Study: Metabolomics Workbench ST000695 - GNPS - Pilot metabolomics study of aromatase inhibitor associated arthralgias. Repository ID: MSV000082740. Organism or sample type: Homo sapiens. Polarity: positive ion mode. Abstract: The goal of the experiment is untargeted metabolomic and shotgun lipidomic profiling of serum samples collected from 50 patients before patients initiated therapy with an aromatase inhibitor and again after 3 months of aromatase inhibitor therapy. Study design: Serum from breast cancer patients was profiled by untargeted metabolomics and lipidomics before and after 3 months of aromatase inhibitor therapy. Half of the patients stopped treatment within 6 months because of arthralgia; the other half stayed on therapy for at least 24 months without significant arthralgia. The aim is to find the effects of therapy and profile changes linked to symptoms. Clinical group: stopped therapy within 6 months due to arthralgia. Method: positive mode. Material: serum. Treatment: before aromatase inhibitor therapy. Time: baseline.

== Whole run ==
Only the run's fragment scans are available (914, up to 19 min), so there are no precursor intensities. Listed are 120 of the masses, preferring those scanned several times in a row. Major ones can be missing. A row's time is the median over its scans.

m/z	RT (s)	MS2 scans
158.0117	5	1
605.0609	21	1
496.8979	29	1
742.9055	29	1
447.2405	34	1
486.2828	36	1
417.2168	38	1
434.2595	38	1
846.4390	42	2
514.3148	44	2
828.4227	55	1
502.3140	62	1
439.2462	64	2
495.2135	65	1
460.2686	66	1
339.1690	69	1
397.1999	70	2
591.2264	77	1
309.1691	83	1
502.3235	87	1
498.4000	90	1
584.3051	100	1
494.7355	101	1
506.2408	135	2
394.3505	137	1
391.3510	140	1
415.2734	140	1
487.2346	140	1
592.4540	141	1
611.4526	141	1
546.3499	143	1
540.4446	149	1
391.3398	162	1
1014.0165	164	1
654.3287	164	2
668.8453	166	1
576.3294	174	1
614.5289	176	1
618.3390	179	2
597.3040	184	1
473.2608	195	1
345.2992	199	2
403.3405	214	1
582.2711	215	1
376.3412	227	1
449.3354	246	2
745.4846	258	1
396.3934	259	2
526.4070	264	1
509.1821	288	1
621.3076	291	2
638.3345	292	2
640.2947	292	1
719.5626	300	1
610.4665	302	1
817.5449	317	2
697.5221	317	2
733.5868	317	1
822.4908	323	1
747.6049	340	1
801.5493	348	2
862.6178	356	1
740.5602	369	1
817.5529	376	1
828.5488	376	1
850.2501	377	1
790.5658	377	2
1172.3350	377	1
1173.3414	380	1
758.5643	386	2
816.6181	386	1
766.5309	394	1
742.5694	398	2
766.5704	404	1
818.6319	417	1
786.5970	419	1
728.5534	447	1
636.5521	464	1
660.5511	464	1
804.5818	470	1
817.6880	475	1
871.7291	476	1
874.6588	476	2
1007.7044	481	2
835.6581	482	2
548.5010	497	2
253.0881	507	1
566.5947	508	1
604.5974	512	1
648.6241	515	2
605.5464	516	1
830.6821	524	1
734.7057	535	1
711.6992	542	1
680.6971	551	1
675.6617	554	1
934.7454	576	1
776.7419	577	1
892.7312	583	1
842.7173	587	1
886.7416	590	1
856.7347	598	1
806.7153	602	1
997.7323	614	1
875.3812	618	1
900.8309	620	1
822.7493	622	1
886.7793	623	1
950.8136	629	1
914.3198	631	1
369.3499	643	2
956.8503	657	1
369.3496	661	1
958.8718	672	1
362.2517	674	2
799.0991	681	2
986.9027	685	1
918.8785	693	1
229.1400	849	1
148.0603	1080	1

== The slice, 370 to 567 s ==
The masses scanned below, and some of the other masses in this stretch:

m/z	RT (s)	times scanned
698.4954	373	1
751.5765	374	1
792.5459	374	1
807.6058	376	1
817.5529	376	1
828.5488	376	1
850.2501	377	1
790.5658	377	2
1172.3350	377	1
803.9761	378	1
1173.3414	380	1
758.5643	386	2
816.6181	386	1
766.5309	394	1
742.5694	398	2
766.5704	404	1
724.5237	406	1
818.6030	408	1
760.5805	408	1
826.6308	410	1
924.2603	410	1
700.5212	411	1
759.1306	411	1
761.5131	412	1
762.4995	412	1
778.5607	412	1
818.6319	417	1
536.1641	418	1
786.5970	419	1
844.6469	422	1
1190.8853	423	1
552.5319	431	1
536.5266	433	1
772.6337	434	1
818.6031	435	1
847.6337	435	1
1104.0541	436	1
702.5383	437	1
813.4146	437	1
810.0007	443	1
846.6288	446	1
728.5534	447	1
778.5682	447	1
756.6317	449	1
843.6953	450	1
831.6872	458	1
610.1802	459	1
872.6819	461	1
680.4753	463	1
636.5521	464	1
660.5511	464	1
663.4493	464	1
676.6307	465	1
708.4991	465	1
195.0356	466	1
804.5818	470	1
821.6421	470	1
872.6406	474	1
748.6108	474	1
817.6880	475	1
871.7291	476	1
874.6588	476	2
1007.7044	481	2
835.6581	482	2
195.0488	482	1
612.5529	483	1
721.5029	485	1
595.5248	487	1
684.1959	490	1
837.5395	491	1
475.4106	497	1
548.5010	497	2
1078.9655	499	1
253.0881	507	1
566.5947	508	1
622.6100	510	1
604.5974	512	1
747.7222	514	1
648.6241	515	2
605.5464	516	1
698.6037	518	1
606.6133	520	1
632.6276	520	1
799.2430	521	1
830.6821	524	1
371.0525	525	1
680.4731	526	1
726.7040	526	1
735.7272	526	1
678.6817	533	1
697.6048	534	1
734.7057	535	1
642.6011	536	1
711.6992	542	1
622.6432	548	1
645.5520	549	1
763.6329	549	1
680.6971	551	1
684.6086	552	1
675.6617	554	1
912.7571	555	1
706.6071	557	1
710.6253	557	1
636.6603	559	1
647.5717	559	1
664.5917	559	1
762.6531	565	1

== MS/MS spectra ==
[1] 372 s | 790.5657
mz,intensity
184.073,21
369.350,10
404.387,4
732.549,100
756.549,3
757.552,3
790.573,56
A weak lead: PC O-38:7, C46H80NO7P, [M+H]+. This scan alone may not settle the call.

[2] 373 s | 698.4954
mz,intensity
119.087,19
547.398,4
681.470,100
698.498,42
Peaks explained: 681.470 C42H65O7+, 547.398 C33H55O6+, 119.087 C9H11+. Tentative composition C42H68NO7+.
Structure candidates for C42H64O7 [M+NH4]+, most likely first: CCCCCCCCCCCCCCCCCC(=O)OCC(O)C1OC(c2ccc(C)c(C)c2)OC2COC(c3ccc(C)c(C)c3)OC21: 14% | other: 86%

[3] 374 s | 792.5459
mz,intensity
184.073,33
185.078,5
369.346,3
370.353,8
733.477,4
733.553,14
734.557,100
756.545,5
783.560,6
Assigned ions: 733.553 C44H78O6P+, 184.073 C5H15NO4P+. Tentative composition C45H79NO8P+.

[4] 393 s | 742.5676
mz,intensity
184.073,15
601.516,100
Ion C42H81NO7P+, likely [M+H]+ of C42H80NO7P; structure open. Class: Glycerophospholipids. This scan alone may not settle the call.

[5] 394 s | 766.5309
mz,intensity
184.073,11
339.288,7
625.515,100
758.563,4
Ion formula C43H77NO8P+; adduct and structure open.

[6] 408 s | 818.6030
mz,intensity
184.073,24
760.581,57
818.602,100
Ion C48H85NO7P+, likely [M+H]+ of C48H84NO7P; structure open.

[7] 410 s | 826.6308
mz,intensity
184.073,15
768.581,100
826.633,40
Tentative composition C47H89NO8P+. This scan alone may not settle the call. Some main peaks are unassigned, so the spectrum may be mixed.

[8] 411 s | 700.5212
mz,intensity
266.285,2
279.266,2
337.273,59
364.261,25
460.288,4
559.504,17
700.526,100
Assigned product ions: 364.261 C18H39NO4P+, 337.273 C21H37O3+, 266.285 C18H36N+. A weak lead: PE O-34:3, C39H74NO7P, [M+H]+.

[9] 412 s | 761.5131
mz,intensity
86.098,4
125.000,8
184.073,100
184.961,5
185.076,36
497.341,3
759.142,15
Assigned ions: 184.073 C5H15NO4P+, 125.000 C2H6O4P+. Likely the lipid SM 38:8;O3 (C43H73N2O7P, [M+H]+).

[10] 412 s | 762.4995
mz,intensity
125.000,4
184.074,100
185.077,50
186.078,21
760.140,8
Tentative composition C41H74NNaO8P+.

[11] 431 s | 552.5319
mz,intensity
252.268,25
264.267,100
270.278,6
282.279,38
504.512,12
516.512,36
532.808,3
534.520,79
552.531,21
Level 3: Cer 18:1;O2/17:0 | C35H69NO3 | [M+H]+.

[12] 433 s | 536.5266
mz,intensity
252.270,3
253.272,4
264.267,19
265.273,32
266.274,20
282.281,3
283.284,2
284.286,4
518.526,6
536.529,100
Tentative composition C35H68NO2+. The selected precursor is its M+2 isotope peak.

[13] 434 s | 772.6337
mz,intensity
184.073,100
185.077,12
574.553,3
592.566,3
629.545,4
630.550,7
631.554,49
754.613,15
Tentative composition C44H88N2O6P+. The selected precursor is its M+1 isotope peak.

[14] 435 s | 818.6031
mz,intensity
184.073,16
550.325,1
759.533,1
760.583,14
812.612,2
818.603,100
Peaks explained: 759.533 C45H76O7P+, 184.073 C5H15NO4P+. Likely the lipid PC O-40:7 (C48H84NO7P, [M+H]+).

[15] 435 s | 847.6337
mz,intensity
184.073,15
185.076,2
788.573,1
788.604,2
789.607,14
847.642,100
A weak lead: PC O-42:7, C50H88NO7P, [M+H]+. The selected precursor is its M+1 isotope peak.

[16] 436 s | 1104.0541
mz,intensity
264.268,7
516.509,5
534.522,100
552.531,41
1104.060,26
Comes out with scan 11, and the two masses fit one molecule, C35H69NO3, as [M+H]+ there and [2M+H]+ here. The ion is then C70H139N2O6+.

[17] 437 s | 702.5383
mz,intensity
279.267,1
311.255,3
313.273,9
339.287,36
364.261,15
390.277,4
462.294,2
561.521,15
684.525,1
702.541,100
Tentative composition C39H77NO7P+. This spectrum alone may not be enough to confirm it.

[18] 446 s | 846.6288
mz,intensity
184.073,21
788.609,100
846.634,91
A weak lead: PC O-42:7, C50H88NO7P, [M+H]+. This scan alone may not settle the call.

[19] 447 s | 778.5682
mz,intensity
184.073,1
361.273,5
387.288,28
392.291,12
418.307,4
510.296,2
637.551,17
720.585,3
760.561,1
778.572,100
A weak lead: PE O-40:6, C45H80NO7P, [M+H]+.

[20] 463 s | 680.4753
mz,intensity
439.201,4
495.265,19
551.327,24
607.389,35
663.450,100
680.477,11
Fragment formulas: 607.389 C38H56O4P+, 551.327 C34H48O4P+. Ion formula C42H67NO4P+; adduct and structure open.

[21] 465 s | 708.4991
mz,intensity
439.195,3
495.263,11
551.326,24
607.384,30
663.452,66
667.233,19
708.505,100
Candidate ion formulas, none certain: C40H70NO9+, score 0.41.

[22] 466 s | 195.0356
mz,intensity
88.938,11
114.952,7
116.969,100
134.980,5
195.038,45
Reads as inorganic or metal-containing ion.

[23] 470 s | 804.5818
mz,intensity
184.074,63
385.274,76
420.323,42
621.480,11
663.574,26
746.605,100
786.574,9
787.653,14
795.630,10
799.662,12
Assigned ions: 420.323 C22H47NO4P+, 184.074 C5H15NO4P+. Ion formula C47H83NO7P+; adduct and structure open. Class: Glycerophospholipids.

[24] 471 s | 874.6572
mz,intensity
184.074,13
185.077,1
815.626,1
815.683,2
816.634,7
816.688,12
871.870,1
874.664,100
Tentative composition C52H93NO7P+. This scan alone may not settle the call.

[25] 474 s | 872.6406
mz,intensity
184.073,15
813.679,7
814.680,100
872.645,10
Tentative composition C50H92NNaO7P+. Some main peaks are unassigned, so the spectrum may be mixed.

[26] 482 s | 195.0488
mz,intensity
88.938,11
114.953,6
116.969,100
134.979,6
Reads as inorganic or metal-containing ion.

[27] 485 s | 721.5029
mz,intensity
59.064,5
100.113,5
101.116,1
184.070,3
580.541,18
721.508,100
Tentative composition C44H70N2O4P+. Another ion of the same compound would help confirm this.

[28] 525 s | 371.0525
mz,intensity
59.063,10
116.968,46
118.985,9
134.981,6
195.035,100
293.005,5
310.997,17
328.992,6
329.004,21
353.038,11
Reads as metal adduct ion.

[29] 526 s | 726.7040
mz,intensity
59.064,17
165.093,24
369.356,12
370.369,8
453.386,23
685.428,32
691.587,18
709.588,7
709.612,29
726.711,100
Tentative composition C49H92NO2+. This scan alone may not settle the call.

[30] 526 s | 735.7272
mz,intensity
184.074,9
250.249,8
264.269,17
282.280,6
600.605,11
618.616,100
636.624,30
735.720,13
Candidate ion formulas, none certain: C47H95N2O3+, score 0.24.

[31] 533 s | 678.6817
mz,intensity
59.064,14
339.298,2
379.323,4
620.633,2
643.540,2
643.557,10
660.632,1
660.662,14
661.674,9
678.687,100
Reads as inorganic or metal-containing ion.

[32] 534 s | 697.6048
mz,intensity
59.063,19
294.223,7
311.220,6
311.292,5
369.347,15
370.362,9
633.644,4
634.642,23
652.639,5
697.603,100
Reads as inorganic or metal-containing ion. This scan alone may not settle the call.

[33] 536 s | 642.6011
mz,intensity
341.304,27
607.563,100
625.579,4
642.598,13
Ion formula C39H80NO5+; adduct and structure open. This scan alone may not settle the call.

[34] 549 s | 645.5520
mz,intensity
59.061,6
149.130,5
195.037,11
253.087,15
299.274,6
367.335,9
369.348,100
Tentative composition C45H73O2+. This scan alone may not settle the call.

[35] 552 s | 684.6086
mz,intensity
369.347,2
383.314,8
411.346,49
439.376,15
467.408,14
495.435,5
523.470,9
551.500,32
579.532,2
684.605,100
Fragments: 523.470 C33H63O4+, 467.408 C29H55O4+, 439.376 C27H51O4+, 411.346 C25H47O4+. triacylglycerol; TG 38:0; C41H78O6; [M+NH4]+. Sum composition; the individual chains are not resolved.

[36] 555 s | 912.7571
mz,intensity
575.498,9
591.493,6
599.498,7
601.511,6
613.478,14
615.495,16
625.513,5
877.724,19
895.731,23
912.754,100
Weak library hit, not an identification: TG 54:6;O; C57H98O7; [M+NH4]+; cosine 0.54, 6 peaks. Precursor loses H2O + NH3 to 877.724.

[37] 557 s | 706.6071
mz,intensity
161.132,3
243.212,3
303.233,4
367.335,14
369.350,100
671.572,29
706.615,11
Tentative composition C47H80NO3+. This scan alone may not settle the call.

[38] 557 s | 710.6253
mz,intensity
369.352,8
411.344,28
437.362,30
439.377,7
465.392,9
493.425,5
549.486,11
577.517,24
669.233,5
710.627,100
Assigned ions: 577.517 C37H69O4+, 549.486 C35H65O4+, 437.362 C27H49O4+, 369.352 C27H45+. Level 3: TG 40:1 | C43H80O6 | [M+NH4]+. Sum composition; the individual chains are not resolved.

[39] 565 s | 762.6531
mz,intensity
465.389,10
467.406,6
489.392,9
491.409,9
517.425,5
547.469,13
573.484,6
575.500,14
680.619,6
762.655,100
Formula only (level 4): ion C47H88NO6+; adduct uncertain.

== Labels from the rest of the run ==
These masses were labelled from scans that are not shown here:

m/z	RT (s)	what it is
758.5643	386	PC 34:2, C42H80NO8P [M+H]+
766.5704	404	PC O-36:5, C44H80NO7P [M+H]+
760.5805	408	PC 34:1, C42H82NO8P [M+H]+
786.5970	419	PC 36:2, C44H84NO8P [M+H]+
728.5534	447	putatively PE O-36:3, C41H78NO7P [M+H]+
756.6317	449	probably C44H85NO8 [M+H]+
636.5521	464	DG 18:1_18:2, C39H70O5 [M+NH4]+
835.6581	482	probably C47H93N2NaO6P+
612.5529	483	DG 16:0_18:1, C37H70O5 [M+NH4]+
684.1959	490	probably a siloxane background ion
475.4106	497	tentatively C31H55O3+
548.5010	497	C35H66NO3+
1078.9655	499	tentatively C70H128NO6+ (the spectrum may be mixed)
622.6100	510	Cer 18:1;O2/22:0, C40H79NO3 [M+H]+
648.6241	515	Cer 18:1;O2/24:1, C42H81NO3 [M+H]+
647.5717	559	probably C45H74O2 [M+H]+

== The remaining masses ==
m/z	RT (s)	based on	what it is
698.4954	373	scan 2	tentatively C42H68NO7+
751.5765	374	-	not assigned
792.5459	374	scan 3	tentatively C45H79NO8P+
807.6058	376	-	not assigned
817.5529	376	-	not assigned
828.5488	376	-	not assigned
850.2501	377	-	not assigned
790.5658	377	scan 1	tentatively PC O-38:7, C46H80NO7P [M+H]+
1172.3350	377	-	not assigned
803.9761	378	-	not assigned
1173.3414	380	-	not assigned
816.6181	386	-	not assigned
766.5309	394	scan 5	probably C43H77NO8P+
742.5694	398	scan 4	probably C42H80NO7P [M+H]+
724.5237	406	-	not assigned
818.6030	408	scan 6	probably C48H84NO7P [M+H]+
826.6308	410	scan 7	tentatively C47H89NO8P+ (the spectrum may be mixed)
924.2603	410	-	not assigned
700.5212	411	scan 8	tentatively PE O-34:3, C39H74NO7P [M+H]+
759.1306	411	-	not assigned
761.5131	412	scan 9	likely SM 38:8;O3, C43H73N2O7P [M+H]+
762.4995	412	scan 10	tentatively C41H74NNaO8P+
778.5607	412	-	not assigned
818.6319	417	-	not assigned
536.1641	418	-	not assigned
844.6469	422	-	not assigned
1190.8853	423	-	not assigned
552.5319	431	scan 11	Cer 18:1;O2/17:0, C35H69NO3 [M+H]+
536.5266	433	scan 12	perhaps an isotope peak of C35H68NO2+
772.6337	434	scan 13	perhaps an isotope peak of C44H88N2O6P+
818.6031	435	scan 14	likely PC O-40:7, C48H84NO7P [M+H]+
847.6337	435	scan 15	perhaps an isotope peak of C50H89NO7P+
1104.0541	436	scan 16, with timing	probably [2M+H]+ of the molecule that gives 552.5319 (Cer 18:1;O2/17:0)
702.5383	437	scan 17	tentatively C39H77NO7P+
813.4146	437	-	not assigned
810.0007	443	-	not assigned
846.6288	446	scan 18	tentatively PC O-42:7, C50H88NO7P [M+H]+
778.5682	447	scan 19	tentatively PE O-40:6, C45H80NO7P [M+H]+
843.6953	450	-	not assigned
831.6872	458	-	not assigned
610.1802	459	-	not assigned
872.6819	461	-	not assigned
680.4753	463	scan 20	probably C42H67NO4P+
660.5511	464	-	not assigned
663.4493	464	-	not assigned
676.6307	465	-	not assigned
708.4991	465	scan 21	not assigned
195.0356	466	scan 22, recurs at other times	probably an inorganic or metal-containing ion (perhaps background, or a peak's tail)
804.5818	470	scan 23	C47H83NO7P+
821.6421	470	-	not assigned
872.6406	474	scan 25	tentatively C50H92NNaO7P+ (the spectrum may be mixed)
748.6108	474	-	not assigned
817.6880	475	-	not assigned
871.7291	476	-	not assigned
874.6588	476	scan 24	tentatively C52H93NO7P+
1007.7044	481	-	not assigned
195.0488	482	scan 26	probably an inorganic or metal-containing ion
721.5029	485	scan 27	tentatively C44H70N2O4P+
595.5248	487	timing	probably [M+H]+ of the molecule that gives 612.5529 (DG 16:0_18:1)
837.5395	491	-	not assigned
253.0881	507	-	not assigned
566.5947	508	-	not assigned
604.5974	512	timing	probably [M+H-H2O]+ of the molecule that gives 622.6100 (Cer 18:1;O2/22:0)
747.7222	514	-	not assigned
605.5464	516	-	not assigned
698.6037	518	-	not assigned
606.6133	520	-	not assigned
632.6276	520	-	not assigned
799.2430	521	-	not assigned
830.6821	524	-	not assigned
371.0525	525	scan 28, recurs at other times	probably a metal adduct ion (perhaps background, or a peak's tail)
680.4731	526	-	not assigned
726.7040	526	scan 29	tentatively C49H92NO2+
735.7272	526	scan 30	not assigned
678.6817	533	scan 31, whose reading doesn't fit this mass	not assigned
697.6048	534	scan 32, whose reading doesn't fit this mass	not assigned
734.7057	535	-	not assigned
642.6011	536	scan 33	probably C39H80NO5+
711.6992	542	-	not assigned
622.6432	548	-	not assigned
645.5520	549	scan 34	tentatively C45H73O2+
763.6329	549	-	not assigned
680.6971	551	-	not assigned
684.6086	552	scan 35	TG 38:0, C41H78O6 [M+NH4]+
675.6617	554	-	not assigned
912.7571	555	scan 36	not assigned
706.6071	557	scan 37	tentatively C47H80NO3+
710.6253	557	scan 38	TG 40:1, C43H80O6 [M+NH4]+
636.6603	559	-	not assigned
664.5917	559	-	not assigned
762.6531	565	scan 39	C47H88NO6+

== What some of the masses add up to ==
- At 431 s, 2 masses probably come from one molecule, Cer 18:1;O2/17:0 (C35H69NO3): 552.5319 [M+H]+ and 1104.0541 [2M+H]+.
- At 483 s, 2 masses probably come from one molecule, DG 16:0_18:1 (C37H70O5): 612.5529 [M+NH4]+ and 595.5248 [M+H]+.
- At 510 s, 2 masses probably come from one molecule, Cer 18:1;O2/22:0 (C40H79NO3): 622.6100 [M+H]+ and 604.5974 [M+H-H2O]+.